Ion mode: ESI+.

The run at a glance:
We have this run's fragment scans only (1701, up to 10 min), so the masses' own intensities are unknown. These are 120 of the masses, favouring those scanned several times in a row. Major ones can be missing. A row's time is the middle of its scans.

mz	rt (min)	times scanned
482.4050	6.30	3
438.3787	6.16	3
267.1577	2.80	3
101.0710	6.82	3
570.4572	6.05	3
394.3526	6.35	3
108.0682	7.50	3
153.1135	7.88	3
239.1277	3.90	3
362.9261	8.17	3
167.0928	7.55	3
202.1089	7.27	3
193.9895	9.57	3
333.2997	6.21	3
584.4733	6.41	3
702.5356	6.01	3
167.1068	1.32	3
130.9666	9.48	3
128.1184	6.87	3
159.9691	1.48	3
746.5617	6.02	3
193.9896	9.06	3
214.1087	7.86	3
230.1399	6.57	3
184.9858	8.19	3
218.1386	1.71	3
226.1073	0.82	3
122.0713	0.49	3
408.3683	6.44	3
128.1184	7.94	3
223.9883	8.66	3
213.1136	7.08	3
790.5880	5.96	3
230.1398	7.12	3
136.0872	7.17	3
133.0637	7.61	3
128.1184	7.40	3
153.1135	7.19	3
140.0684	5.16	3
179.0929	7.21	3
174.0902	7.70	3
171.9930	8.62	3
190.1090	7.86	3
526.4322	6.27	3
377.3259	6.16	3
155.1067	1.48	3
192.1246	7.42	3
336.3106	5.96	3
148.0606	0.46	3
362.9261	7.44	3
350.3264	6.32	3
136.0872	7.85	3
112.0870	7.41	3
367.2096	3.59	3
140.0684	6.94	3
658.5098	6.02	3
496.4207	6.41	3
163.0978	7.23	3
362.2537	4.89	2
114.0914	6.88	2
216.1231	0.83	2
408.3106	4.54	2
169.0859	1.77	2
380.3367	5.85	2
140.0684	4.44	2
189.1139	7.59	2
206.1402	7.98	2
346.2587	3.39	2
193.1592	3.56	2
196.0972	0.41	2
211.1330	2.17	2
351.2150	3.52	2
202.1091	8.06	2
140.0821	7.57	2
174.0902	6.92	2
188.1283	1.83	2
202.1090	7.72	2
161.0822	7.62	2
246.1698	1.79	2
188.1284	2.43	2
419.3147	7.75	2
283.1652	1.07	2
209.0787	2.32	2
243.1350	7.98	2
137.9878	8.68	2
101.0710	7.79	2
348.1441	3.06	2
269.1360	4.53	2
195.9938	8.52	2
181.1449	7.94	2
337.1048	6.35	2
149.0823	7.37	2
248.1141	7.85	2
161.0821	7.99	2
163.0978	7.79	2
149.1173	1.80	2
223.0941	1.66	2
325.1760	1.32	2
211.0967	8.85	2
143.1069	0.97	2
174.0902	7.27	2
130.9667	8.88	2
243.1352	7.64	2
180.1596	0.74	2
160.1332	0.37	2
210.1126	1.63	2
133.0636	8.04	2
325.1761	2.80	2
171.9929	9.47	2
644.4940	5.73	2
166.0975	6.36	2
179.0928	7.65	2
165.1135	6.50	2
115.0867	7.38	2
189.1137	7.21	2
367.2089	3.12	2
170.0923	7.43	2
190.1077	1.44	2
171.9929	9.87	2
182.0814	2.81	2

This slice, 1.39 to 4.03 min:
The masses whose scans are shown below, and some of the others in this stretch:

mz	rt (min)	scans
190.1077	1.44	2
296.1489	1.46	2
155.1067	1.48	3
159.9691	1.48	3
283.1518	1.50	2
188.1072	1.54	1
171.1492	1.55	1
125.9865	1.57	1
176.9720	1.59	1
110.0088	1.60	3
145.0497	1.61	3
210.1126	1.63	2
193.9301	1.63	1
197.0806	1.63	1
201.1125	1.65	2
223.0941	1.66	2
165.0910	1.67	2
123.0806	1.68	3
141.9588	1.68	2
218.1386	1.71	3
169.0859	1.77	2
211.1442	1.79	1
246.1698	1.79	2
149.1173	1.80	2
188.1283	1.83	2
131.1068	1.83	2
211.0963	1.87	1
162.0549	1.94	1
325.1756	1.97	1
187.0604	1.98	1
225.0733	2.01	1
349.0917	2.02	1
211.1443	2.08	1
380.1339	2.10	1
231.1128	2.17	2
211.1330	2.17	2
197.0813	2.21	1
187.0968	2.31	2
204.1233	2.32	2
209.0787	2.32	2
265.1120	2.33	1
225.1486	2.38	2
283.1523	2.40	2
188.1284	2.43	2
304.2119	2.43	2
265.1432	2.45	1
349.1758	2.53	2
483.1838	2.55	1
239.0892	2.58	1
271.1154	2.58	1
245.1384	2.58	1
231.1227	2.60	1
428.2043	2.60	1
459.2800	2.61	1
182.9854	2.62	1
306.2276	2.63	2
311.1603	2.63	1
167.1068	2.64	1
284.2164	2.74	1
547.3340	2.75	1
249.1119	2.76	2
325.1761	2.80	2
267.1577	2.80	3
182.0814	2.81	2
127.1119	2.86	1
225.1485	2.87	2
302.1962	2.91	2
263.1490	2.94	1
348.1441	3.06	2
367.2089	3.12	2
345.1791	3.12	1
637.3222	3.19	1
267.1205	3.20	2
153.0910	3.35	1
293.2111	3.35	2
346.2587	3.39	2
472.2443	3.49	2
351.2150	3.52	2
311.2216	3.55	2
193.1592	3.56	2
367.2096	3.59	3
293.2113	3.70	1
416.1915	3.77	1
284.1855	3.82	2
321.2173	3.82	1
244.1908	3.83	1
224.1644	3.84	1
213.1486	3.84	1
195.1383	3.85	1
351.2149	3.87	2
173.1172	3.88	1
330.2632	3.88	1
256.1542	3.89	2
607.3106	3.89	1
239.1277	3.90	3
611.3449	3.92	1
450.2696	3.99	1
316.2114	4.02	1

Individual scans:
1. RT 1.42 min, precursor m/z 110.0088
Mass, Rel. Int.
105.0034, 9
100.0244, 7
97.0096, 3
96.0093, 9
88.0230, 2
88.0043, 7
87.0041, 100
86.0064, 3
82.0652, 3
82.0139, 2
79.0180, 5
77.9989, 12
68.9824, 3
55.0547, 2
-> Probably not a sample metabolite as such: magnesium adduct ion, MgC3H4NO2+. Estimated probability 0.94.

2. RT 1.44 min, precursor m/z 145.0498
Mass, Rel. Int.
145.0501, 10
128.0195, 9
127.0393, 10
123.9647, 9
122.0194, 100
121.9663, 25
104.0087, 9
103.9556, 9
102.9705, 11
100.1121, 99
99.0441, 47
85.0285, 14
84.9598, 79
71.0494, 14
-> Ion formula C6H9O4+; adduct and structure open. Some main peaks are unassigned, so the spectrum may be mixed.

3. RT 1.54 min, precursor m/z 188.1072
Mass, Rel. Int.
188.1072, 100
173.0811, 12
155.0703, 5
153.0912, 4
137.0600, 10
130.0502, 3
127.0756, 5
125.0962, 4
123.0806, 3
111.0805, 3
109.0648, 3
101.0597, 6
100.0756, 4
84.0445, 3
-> Ion formula probably C12H14NO+. This scan alone may not settle the call.

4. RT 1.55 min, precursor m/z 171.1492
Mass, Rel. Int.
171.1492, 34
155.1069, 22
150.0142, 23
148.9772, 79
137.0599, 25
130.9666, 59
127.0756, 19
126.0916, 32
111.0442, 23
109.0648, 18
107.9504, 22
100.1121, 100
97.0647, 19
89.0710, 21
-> Ion formula probably C9H19N2O+. Some main peaks are unassigned, so the spectrum may be mixed.

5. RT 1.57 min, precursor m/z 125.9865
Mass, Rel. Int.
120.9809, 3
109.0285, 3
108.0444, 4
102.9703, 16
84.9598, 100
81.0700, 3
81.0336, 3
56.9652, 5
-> Probably not a sample metabolite as such: calcium adduct ion, CaC3H4NO2+. Estimated probability 0.65.

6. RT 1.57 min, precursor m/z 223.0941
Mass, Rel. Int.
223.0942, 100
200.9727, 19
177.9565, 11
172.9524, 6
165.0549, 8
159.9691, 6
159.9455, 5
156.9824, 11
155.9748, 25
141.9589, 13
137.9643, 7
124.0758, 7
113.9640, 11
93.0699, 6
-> Ion formula C10H16NaO4+; adduct and structure open. This ion alone may not settle the call.

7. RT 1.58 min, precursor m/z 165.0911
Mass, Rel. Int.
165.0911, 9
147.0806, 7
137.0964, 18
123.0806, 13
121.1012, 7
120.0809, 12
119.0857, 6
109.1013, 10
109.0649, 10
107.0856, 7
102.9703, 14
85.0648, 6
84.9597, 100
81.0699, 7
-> Precursor loses CO to 137.0964, C2H2O to 123.0806. Fragments with one fitting formula: 137.0964 C9H13O+, 123.0806 C8H11O+, 121.1012 C9H13+, 120.0809 C8H10N+, 119.0857 C9H11+, 109.1013 C8H13+, 109.0649 C7H9O+, 107.0856 C8H11+, 85.0648 C5H9O+, 81.0699 C6H9+. No confident formula. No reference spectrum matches.

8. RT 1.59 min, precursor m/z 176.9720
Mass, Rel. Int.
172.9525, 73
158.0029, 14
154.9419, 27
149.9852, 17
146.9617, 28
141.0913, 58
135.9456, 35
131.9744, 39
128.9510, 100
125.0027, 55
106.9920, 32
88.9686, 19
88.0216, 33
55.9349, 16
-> Likely inorganic or metal-containing ion. Estimated probability 0.80.

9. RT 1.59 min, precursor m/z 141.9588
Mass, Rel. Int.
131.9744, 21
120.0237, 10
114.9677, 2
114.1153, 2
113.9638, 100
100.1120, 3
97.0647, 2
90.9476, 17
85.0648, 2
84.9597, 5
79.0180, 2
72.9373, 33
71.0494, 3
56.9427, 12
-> Likely inorganic or metal-containing ion. Estimated probability 0.80.

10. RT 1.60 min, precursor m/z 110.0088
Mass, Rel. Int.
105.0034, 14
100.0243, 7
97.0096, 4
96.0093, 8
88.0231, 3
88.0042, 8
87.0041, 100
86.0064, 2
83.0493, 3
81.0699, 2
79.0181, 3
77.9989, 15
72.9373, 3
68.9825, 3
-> Probably not a sample metabolite as such: magnesium adduct ion, MgC3H4NO2+. Estimated probability 0.94.

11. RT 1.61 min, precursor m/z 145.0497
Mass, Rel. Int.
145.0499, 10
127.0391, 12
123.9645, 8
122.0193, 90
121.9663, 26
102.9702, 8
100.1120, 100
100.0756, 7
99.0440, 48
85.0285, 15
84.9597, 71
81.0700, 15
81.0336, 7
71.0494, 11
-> Ion formula C6H9O4+; adduct and structure open. Some main peaks are unassigned, so the spectrum may be mixed.

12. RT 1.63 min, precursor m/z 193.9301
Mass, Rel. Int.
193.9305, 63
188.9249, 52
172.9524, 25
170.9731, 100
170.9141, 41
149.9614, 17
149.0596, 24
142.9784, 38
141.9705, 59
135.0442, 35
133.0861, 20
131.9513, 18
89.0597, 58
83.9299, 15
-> Likely inorganic or metal-containing ion. Estimated probability 0.80.

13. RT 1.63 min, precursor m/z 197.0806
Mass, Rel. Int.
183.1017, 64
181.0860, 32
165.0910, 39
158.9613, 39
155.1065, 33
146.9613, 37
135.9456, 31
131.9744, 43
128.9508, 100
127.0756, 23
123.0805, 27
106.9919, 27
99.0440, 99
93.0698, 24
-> Ion formula C10H13O4+; adduct and structure open. This scan alone may not settle the call. Some main peaks are unassigned, so the spectrum may be mixed.

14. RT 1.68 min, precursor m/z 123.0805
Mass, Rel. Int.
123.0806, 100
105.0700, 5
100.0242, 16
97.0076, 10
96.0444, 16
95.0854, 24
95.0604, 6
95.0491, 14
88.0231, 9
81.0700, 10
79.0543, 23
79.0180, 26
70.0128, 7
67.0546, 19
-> C8H11O+; most likely C8H10O as [M+H]+. No structure assigned. Estimated probability 0.83.
Annotated peaks:
- 123.0806 = C8H11O+ precursor
- 105.0700 = C8H9+ (loss of H2O)
- 95.0854 = C7H11+ (loss of CO)
- 95.0491 = C6H7O+ (loss of C2H4)
- 81.0700 = C6H9+ (loss of C2H2O)
- 79.0543 = C6H7+ (loss of C2H4O)
- 79.0180 = C5H3O+ (loss of C3H8)
- 67.0546 = C5H7+ (loss of C3H4O)
Possible structures for C8H10O [M+H]+ (probability):
- 1-Phenylethanol, CC(O)c1ccccc1, p=0.12
- 2-Phenylethanol, OCCc1ccccc1, p=0.05
- 2-Methylbenzyl alcohol, Cc1ccccc1CO, p=0.05
- not listed, p=0.78

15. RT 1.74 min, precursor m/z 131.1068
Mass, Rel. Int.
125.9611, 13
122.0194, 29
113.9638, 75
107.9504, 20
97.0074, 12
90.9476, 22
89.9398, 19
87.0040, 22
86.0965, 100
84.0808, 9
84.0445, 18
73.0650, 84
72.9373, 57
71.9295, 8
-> Fragments with one fitting formula: 86.0965 C5H12N+, 84.0808 C5H10N+, 73.0650 C4H9O+. No confident formula. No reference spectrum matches.

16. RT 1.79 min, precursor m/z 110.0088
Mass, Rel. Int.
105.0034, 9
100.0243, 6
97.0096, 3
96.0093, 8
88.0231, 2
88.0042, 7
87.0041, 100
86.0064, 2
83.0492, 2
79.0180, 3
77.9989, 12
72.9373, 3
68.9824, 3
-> Probably not a sample metabolite as such: magnesium adduct ion, MgC3H4NO2+. Estimated probability 0.94.

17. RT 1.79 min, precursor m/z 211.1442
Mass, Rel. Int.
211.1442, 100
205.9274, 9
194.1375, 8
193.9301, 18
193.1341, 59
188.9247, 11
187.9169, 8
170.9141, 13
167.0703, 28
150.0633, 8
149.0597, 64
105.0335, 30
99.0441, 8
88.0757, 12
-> Ion formula C11H19N2O2+; adduct and structure open.

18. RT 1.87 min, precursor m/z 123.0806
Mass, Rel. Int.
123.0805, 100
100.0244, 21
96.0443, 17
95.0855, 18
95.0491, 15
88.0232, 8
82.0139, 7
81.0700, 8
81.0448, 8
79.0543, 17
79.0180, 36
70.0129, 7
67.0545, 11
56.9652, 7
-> C8H11O+; most likely C8H10O as [M+H]+. No structure assigned. Estimated probability 0.83.
Annotated peaks:
- 123.0805 = C8H11O+ precursor
- 95.0855 = C7H11+ (loss of CO)
- 95.0491 = C6H7O+ (loss of C2H4)
- 81.0700 = C6H9+ (loss of C2H2O)
- 79.0543 = C6H7+ (loss of C2H4O)
- 79.0180 = C5H3O+ (loss of C3H8)
- 67.0545 = C5H7+ (loss of C3H4O)
Possible structures for C8H10O [M+H]+ (probability):
- 1-Phenylethanol, CC(O)c1ccccc1, p=0.12
- 2-Phenylethanol, OCCc1ccccc1, p=0.05
- 2-Methylbenzyl alcohol, Cc1ccccc1CO, p=0.05
- not listed, p=0.78

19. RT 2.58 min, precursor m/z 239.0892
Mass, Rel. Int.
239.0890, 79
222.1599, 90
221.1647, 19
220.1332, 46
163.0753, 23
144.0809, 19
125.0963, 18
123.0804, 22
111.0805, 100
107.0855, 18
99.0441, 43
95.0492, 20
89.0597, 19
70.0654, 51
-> Fragments with one fitting formula: 144.0809 C10H10N+, 125.0963 C8H13O+, 123.0804 C8H11O+, 111.0805 C7H11O+, 107.0855 C8H11+, 99.0441 C5H7O2+, 95.0492 C6H7O+, 89.0597 C4H9O2+, 70.0654 C4H8N+. No confident formula. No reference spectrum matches.

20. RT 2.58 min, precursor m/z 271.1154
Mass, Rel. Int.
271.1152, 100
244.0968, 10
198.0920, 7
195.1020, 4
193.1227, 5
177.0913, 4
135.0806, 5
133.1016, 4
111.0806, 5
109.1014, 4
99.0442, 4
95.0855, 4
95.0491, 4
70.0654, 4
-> Fragments with one fitting formula: 135.0806 C9H11O+, 133.1016 C10H13+, 111.0806 C7H11O+, 109.1014 C8H13+, 99.0442 C5H7O2+, 95.0855 C7H11+, 95.0491 C6H7O+, 70.0654 C4H8N+. No confident formula. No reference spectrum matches.

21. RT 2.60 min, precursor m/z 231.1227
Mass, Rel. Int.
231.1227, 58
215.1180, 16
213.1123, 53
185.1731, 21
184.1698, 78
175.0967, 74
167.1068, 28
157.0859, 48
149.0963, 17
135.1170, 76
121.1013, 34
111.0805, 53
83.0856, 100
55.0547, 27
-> C11H19O5+; most likely C11H18O5 as [M+H]+. No structure assigned. Estimated probability 0.87.
Annotated peaks:
- 231.1227 = C11H19O5+ precursor
- 213.1123 = C11H17O4+ (loss of H2O)
- 175.0967 = C8H15O4+ (loss of C3H4O)
- 167.1068 = C10H15O2+ (loss of CH2O2 + H2O)
- 157.0859 = C8H13O3+ (loss of C3H6O2)
- 149.0963 = C10H13O+
- 135.1170 = C10H15+ (loss of CH4O5)
- 121.1013 = C9H13+
- 111.0805 = C7H11O+
- 83.0856 = C6H11+
- 55.0547 = C4H7+
Possible structures for C11H18O5 [M+H]+ (probability):
- 8-(oxiran-2-ylmethoxy)-8-oxooctanoic acid, O=C(O)CCCCCCC(=O)OCC1CO1, p=0.20
- not listed, p=0.80

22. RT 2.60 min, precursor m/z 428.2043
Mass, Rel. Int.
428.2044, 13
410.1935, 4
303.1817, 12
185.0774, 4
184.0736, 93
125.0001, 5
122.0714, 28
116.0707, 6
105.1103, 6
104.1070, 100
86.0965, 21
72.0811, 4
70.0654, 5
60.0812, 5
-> Probably LPC 9:1;O2, C17H34NO9P, as [M+H]+. Estimated probability 0.75.
Annotated peaks:
- 428.2044 = C17H35NO9P+ precursor
- 410.1935 = C17H33NO8P+ (loss of H2O)
- 184.0736 = C5H15NO4P+
- 125.0001 = C2H6O4P+
- 116.0707 = C5H10NO2+
- 104.1070 = C5H14NO+
- 86.0965 = C5H12N+
- 72.0811 = C4H10N+
- 70.0654 = C4H8N+
- 60.0812 = C3H10N+

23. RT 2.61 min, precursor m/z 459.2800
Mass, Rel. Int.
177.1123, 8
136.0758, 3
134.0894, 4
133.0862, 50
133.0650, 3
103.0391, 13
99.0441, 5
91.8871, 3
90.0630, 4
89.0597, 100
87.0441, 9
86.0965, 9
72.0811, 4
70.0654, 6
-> Likely decaethylene glycol, OCCOCCOCCOCCOCCOCCOCCOCCOCCOCCO (C20H42O11, [M+H]+). Estimated probability 0.77. Likely class: Organooxygen compounds.
Annotated peaks:
- 177.1123 = C8H17O4+ from *CCOCCOCCOCCO
- 133.0862 = C6H13O3+ from *CCOCCOCCO
- 103.0391 = C4H7O3+
- 99.0441 = C5H7O2+
- 89.0597 = C4H9O2+ from *CCOCCO
- 87.0441 = C4H7O2+
Possible structures for C20H42O11 [M+H]+ (probability):
- decaethylene glycol, OCCOCCOCCOCCOCCOCCOCCOCCOCCOCCO, p=0.77
- not listed, p=0.23

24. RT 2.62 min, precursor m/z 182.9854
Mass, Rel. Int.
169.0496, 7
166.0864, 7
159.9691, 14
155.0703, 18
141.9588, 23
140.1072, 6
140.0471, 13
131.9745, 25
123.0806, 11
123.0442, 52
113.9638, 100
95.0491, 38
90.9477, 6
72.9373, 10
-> Probably not a sample metabolite as such: iron adduct ion, FeC5H7N2O2+. Estimated probability 0.88.

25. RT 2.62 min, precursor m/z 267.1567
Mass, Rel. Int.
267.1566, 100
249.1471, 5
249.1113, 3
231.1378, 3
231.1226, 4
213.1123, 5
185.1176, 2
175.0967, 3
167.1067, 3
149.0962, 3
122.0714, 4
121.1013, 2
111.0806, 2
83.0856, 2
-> C13H24NaO4+; most likely C13H24O4 as [M+Na]+. No structure assigned. This scan alone may not settle the call. Estimated probability 0.75.
Annotated peaks:
- 267.1566 = C13H24NaO4+ precursor
- 249.1471 = C13H22NaO3+ (loss of H2O)
- 185.1176 = C10H17O3+ (loss of C3H7NaO)
- 175.0967 = C8H15O4+ (loss of C5H9Na)
- 167.1067 = C10H15O2+
- 149.0962 = C10H13O+
- 121.1013 = C9H13+
- 111.0806 = C7H11O+
- 83.0856 = C6H11+

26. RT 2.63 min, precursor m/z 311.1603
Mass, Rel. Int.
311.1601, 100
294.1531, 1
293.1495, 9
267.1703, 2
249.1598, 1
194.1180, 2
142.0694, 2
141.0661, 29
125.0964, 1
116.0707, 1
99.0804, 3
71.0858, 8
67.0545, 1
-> C15H23N2O5+; most likely C15H19NO5 as [M+NH4]+. No structure assigned. Estimated probability 0.74. Likely class: Carboxylic acids and derivatives. This scan alone may not settle the call.
Annotated peaks:
- 311.1601 = C15H23N2O5+ precursor
- 293.1495 = C15H21N2O4+ (loss of H2O)
- 267.1703 = C14H23N2O3+ (loss of CO2)
- 194.1180 = C11H16NO2+
- 141.0661 = C6H9N2O2+
- 99.0804 = C6H11O+
- 71.0858 = C5H11+
Possible structures for C15H19NO5 [M+NH4]+ (probability):
- 2-(2-phenylbutanoylamino)pentanedioic acid, CCC(C(=O)NC(CCC(=O)O)C(=O)O)c1ccccc1, p=0.13
- 2-(4-phenylbutanoylamino)pentanedioic acid, O=C(O)CCC(NC(=O)CCCc1ccccc1)C(=O)O, p=0.10
- not listed, p=0.77

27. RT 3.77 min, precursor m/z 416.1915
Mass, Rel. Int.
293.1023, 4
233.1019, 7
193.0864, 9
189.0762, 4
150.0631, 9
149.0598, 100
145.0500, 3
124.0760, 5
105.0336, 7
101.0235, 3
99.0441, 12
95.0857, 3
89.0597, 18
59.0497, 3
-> C19H30NO9+; most likely C19H26O9 as [M+NH4]+. No structure assigned. Estimated probability 0.96. Likely class: Benzene and substituted derivatives.
Annotated peaks:
- 233.1019 = C10H17O6+
- 193.0864 = C11H13O3+
- 189.0762 = C8H13O5+
- 149.0598 = C9H9O2+
- 105.0336 = C7H5O+
- 99.0441 = C5H7O2+
- 89.0597 = C4H9O2+
Possible structures for C19H26O9 [M+NH4]+ (probability):
- O=C(CCC(=O)OCCOCCOC(=O)c1ccccc1)OCCOCCO (in silico), p=0.21
- not listed, p=0.79

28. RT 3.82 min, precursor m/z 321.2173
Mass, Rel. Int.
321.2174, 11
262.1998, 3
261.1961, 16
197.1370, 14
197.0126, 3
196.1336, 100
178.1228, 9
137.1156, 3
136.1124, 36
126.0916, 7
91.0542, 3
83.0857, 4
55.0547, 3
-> Ion formula probably C18H29N2O3+. Estimated probability 0.81.
Annotated peaks:
- 321.2174 = C18H29N2O3+ precursor
- 261.1961 = C16H25N2O+ (loss of C2H4O2)
- 196.1336 = C11H18NO2+
- 178.1228 = C11H16NO+
- 136.1124 = C9H14N+
- 126.0916 = C7H12NO+
- 83.0857 = C6H11+

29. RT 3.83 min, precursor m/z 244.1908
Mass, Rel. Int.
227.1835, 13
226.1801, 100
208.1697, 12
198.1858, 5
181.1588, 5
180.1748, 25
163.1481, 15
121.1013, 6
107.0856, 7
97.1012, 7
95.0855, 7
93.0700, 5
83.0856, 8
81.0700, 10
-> C13H26NO3+; most likely C13H25NO3 as [M+H]+. No structure assigned. Estimated probability 0.98. Likely class: Fatty Acyls.
Annotated peaks:
- 226.1801 = C13H24NO2+ (loss of H2O)
- 208.1697 = C13H22NO+ (loss of 2 H2O)
- 198.1858 = C12H24NO+ (loss of CH2O2)
- 181.1588 = C12H21O+ (loss of CH5NO2)
- 180.1748 = C12H22N+ (loss of CH2O2 + H2O)
- 163.1481 = C12H19+
- 121.1013 = C9H13+
- 107.0856 = C8H11+
- 97.1012 = C7H13+
- 95.0855 = C7H11+
- 93.0700 = C7H9+
- 83.0856 = C6H11+
- 81.0700 = C6H9+
Possible structures for C13H25NO3 [M+H]+ (probability):
- 13-amino-13-oxotridecanoic acid, NC(=O)CCCCCCCCCCCC(=O)O (in silico), p=0.21
- not listed, p=0.79

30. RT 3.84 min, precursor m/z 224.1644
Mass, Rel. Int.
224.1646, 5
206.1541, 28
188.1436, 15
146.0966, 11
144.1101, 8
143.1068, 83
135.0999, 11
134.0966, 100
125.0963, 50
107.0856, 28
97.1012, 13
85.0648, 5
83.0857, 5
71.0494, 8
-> Ion formula C13H22NO2+; adduct and structure open. Estimated probability 1.00.
Annotated peaks:
- 224.1646 = C13H22NO2+ precursor
- 206.1541 = C13H20NO+ (loss of H2O)
- 188.1436 = C13H18N+ (loss of 2 H2O)
- 146.0966 = C10H12N+
- 143.1068 = C8H15O2+ (loss of C5H7N)
- 134.0966 = C9H12N+ (loss of C4H10O2)
- 125.0963 = C8H13O+ (loss of C5H9NO)
- 107.0856 = C8H11+
- 97.1012 = C7H13+
- 85.0648 = C5H9O+
- 83.0857 = C6H11+
- 71.0494 = C4H7O+

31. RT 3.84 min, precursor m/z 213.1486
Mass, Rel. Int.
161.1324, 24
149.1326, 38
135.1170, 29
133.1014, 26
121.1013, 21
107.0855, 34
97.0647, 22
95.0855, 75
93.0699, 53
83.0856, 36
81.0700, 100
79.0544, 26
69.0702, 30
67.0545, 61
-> Ion formula C12H21O3+; adduct and structure open. Estimated probability 1.00.
Annotated peaks:
- 149.1326 = C11H17+ (loss of CH2O2 + H2O)
- 135.1170 = C10H15+ (loss of C2H6O3)
- 133.1014 = C10H13+
- 121.1013 = C9H13+ (loss of C3H8O3)
- 107.0855 = C8H11+
- 97.0647 = C6H9O+
- 95.0855 = C7H11+
- 93.0699 = C7H9+
- 83.0856 = C6H11+
- 81.0700 = C6H9+
- 79.0544 = C6H7+
- 69.0702 = C5H9+
- 67.0545 = C5H7+

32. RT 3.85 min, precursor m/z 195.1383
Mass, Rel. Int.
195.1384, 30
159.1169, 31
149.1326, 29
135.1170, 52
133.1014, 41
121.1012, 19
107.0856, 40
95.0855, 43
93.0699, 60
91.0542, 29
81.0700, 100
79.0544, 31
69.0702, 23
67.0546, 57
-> Ion formula C12H19O2+; adduct and structure open. Estimated probability 1.00.
Annotated peaks:
- 195.1384 = C12H19O2+ precursor
- 159.1169 = C12H15+ (loss of 2 H2O)
- 149.1326 = C11H17+ (loss of CH2O2)
- 135.1170 = C10H15+ (loss of C2H4O2)
- 133.1014 = C10H13+ (loss of C2H6O2)
- 121.1012 = C9H13+ (loss of C3H6O2)
- 107.0856 = C8H11+ (loss of C4H8O2)
- 95.0855 = C7H11+
- 93.0699 = C7H9+
- 91.0542 = C7H7+
- 81.0700 = C6H9+
- 79.0544 = C6H7+
- 69.0702 = C5H9+
- 67.0546 = C5H7+

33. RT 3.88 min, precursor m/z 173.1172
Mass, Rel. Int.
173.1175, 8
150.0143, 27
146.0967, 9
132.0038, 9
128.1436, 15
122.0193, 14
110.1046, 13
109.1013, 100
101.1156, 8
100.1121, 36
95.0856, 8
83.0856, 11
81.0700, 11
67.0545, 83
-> C9H17O3+; most likely C9H16O3 as [M+H]+. No structure assigned. Estimated probability 0.94.
Annotated peaks:
- 173.1175 = C9H17O3+ precursor
- 109.1013 = C8H13+ (loss of CH2O2 + H2O)
- 95.0856 = C7H11+ (loss of C2H6O3)
- 83.0856 = C6H11+ (loss of C3H6O3)
- 81.0700 = C6H9+ (loss of C3H8O3)
- 67.0545 = C5H7+

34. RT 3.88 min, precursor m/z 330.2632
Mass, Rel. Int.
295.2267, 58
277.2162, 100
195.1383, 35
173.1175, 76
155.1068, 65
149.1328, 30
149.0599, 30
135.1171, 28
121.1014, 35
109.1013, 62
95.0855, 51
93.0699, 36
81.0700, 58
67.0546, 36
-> C18H36NO4+; most likely C18H32O4 as [M+NH4]+. No structure assigned. Estimated probability 0.96.
Annotated peaks:
- 295.2267 = C18H31O3+ (loss of H2O + NH3)
- 277.2162 = C18H29O2+ (loss of 2 H2O + NH3)
- 173.1175 = C9H17O3+
- 155.1068 = C9H15O2+
- 149.1328 = C11H17+
- 149.0599 = C9H9O2+
- 135.1171 = C10H15+
- 121.1014 = C9H13+
- 109.1013 = C8H13+
- 95.0855 = C7H11+
- 93.0699 = C7H9+
- 81.0700 = C6H9+
- 67.0546 = C5H7+

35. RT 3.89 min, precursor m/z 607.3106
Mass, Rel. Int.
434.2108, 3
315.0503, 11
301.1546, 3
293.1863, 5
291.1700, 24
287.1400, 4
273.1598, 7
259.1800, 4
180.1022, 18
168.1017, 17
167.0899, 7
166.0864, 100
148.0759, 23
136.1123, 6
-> C33H43N4O7+; most likely C33H42N4O7 as [M+H]+. No structure assigned. Estimated probability 0.92. Likely class: Tetrapyrroles and derivatives.
Annotated peaks:
- 315.0503 = C16H11O7+
- 293.1863 = C16H25N2O3+
- 291.1700 = C16H23N2O3+
- 273.1598 = C16H21N2O2+
- 180.1022 = C10H14NO2+
- 168.1017 = C9H14NO2+
- 166.0864 = C9H12NO2+
- 148.0759 = C9H10NO+
- 136.1123 = C9H14N+

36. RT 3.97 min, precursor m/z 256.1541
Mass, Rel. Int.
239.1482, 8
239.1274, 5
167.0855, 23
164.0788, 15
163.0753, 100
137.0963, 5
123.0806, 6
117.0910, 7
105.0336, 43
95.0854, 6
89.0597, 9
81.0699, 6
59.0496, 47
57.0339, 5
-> C13H22NO4+; most likely C13H18O4 as [M+NH4]+. No structure assigned. Estimated probability 0.94. Likely class: Benzene and substituted derivatives.
Annotated peaks:
- 239.1274 = C13H19O4+ (loss of NH3)
- 167.0855 = C13H11+
- 163.0753 = C10H11O2+
- 137.0963 = C9H13O+
- 123.0806 = C8H11O+
- 117.0910 = C6H13O2+
- 105.0336 = C7H5O+
- 95.0854 = C7H11+
- 89.0597 = C4H9O2+
- 81.0699 = C6H9+
- 59.0496 = C3H7O+
- 57.0339 = C3H5O+
Possible structures for C13H18O4 [M+NH4]+ (probability):
- 1-(2-hydroxypropoxy)propan-2-yl benzoate, CC(O)COCC(C)OC(=O)c1ccccc1, p=0.14
- 1-(1-hydroxypropan-2-yloxy)propan-2-yl benzoate, CC(CO)OCC(C)OC(=O)c1ccccc1, p=0.09
- 2-(2-hydroxypropoxy)propyl benzoate, CC(O)COC(C)COC(=O)c1ccccc1, p=0.05
- 2-(1-hydroxypropan-2-yloxy)propyl benzoate, CC(CO)OC(C)COC(=O)c1ccccc1, p=0.04
- 3-(3-hydroxypropoxy)propyl benzoate, O=C(OCCCOCCCO)c1ccccc1, p=0.03
- not listed, p=0.65

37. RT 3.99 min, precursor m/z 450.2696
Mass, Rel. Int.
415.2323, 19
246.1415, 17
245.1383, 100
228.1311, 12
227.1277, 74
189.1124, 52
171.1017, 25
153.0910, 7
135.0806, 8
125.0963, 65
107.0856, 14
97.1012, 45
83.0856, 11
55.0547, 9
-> Ion formula probably C21H40NO9+.
Annotated peaks:
- 415.2323 = C21H35O8+ (loss of H2O + NH3)
- 245.1383 = C12H21O5+
- 227.1277 = C12H19O4+
- 189.1124 = C9H17O4+
- 171.1017 = C9H15O3+
- 153.0910 = C9H13O2+
- 135.0806 = C9H11O+
- 125.0963 = C8H13O+
- 107.0856 = C8H11+
- 97.1012 = C7H13+
- 83.0856 = C6H11+
- 55.0547 = C4H7+

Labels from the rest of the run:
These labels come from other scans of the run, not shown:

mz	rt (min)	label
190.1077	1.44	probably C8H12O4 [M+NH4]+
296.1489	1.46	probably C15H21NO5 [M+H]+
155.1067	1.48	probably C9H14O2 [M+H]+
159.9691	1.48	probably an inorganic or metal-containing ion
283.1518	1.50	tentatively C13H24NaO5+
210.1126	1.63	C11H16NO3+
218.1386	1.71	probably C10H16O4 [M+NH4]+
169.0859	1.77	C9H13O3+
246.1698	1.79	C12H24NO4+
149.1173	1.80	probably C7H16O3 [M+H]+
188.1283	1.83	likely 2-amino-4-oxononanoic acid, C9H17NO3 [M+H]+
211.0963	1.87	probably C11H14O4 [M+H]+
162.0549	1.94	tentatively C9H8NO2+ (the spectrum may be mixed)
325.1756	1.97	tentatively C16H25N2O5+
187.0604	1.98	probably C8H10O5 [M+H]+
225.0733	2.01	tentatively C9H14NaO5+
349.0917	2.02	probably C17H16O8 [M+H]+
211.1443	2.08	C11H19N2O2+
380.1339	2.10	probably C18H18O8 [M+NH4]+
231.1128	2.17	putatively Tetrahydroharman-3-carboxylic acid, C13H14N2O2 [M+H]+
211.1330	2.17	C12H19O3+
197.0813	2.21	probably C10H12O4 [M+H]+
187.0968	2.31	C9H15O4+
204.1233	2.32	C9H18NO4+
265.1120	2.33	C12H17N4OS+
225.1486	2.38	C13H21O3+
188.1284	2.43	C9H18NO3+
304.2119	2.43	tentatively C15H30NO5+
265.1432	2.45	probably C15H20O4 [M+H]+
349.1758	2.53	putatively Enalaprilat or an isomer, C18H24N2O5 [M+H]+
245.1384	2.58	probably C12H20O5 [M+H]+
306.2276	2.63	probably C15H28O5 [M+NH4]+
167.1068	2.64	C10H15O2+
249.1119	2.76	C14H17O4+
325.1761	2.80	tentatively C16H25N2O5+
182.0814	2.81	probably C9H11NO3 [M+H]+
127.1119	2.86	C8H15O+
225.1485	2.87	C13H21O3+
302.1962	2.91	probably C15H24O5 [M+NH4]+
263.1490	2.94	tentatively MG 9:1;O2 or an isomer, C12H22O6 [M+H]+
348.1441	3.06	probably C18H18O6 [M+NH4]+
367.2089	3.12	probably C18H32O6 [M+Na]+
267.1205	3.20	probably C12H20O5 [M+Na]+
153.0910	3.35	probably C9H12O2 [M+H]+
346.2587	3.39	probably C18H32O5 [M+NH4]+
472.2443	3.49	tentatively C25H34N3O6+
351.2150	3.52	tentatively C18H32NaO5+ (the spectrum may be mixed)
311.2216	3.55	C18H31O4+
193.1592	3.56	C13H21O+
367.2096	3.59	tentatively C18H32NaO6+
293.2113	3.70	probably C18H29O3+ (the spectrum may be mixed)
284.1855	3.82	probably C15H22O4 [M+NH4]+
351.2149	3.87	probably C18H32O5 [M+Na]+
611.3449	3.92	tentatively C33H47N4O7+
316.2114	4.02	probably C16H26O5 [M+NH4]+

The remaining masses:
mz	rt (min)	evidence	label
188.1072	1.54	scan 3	tentatively C12H14NO+
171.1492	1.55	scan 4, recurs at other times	tentatively C9H19N2O+ (the spectrum may be mixed) (perhaps background, or a peak's tail)
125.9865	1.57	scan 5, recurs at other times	probably a calcium adduct ion (perhaps background, or a peak's tail)
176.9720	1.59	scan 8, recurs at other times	probably an inorganic or metal-containing ion (perhaps background, or a peak's tail)
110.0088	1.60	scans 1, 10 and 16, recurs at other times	probably a magnesium adduct ion (perhaps background, or a peak's tail)
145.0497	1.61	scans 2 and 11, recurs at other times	probably C6H9O4+ (the spectrum may be mixed) (perhaps background, or a peak's tail)
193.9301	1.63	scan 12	probably an inorganic or metal-containing ion
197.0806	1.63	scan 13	probably C10H13O4+ (the spectrum may be mixed)
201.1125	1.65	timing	probably [M+H]+ of the molecule that gives 218.1386 (C10H16O4)
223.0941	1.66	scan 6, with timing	probably [M+Na]+ of the molecule that gives 218.1386 (C10H16O4)
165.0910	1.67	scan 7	unassigned
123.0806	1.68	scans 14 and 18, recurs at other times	probably C8H10O [M+H]+ (perhaps background, or a peak's tail)
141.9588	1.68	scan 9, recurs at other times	probably an inorganic or metal-containing ion (perhaps background, or a peak's tail)
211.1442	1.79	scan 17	probably C11H19N2O2+
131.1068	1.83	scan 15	unassigned
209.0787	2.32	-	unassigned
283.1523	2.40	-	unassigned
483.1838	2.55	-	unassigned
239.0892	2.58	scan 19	unassigned
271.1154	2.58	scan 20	unassigned
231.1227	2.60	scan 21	probably C11H18O5 [M+H]+
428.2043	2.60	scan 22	likely LPC 9:1;O2, C17H34NO9P [M+H]+
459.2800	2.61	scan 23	likely decaethylene glycol, C20H42O11 [M+H]+, usually a lab contaminant
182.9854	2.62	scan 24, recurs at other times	probably an iron adduct ion (perhaps background, or a peak's tail)
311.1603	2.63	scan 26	probably C15H19NO5 [M+NH4]+
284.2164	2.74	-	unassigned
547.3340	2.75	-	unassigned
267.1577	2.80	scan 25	probably C13H24O4 [M+Na]+
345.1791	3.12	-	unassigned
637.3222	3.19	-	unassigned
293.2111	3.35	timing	probably [M+H-2H2O]+ of the molecule that gives 346.2587 (C18H32O5)
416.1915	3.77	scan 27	probably C19H26O9 [M+NH4]+
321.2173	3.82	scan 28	tentatively C18H29N2O3+
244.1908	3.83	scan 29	probably C13H25NO3 [M+H]+
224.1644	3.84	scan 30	C13H22NO2+
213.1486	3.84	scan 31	C12H21O3+
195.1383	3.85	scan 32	C12H19O2+
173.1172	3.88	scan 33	probably C9H16O3 [M+H]+
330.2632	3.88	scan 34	probably C18H32O4 [M+NH4]+
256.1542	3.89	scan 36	probably C13H18O4 [M+NH4]+
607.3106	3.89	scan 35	probably C33H42N4O7 [M+H]+
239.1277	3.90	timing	probably [M+H]+ of the molecule that gives 256.1542 (C13H18O4)
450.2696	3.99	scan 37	tentatively C21H40NO9+

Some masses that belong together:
- At 1.71 min, 3 masses probably come from one molecule, C10H16O4: 218.1386 [M+NH4]+, 201.1125 [M+H]+ and 223.0941 [M+Na]+.
- At 3.39 min, 2 masses probably come from one molecule, C18H32O5: 346.2587 [M+NH4]+ and 293.2111 [M+H-2H2O]+.
- At 3.89 min, 2 masses probably come from one molecule, C13H18O4: 256.1542 [M+NH4]+ and 239.1277 [M+H]+.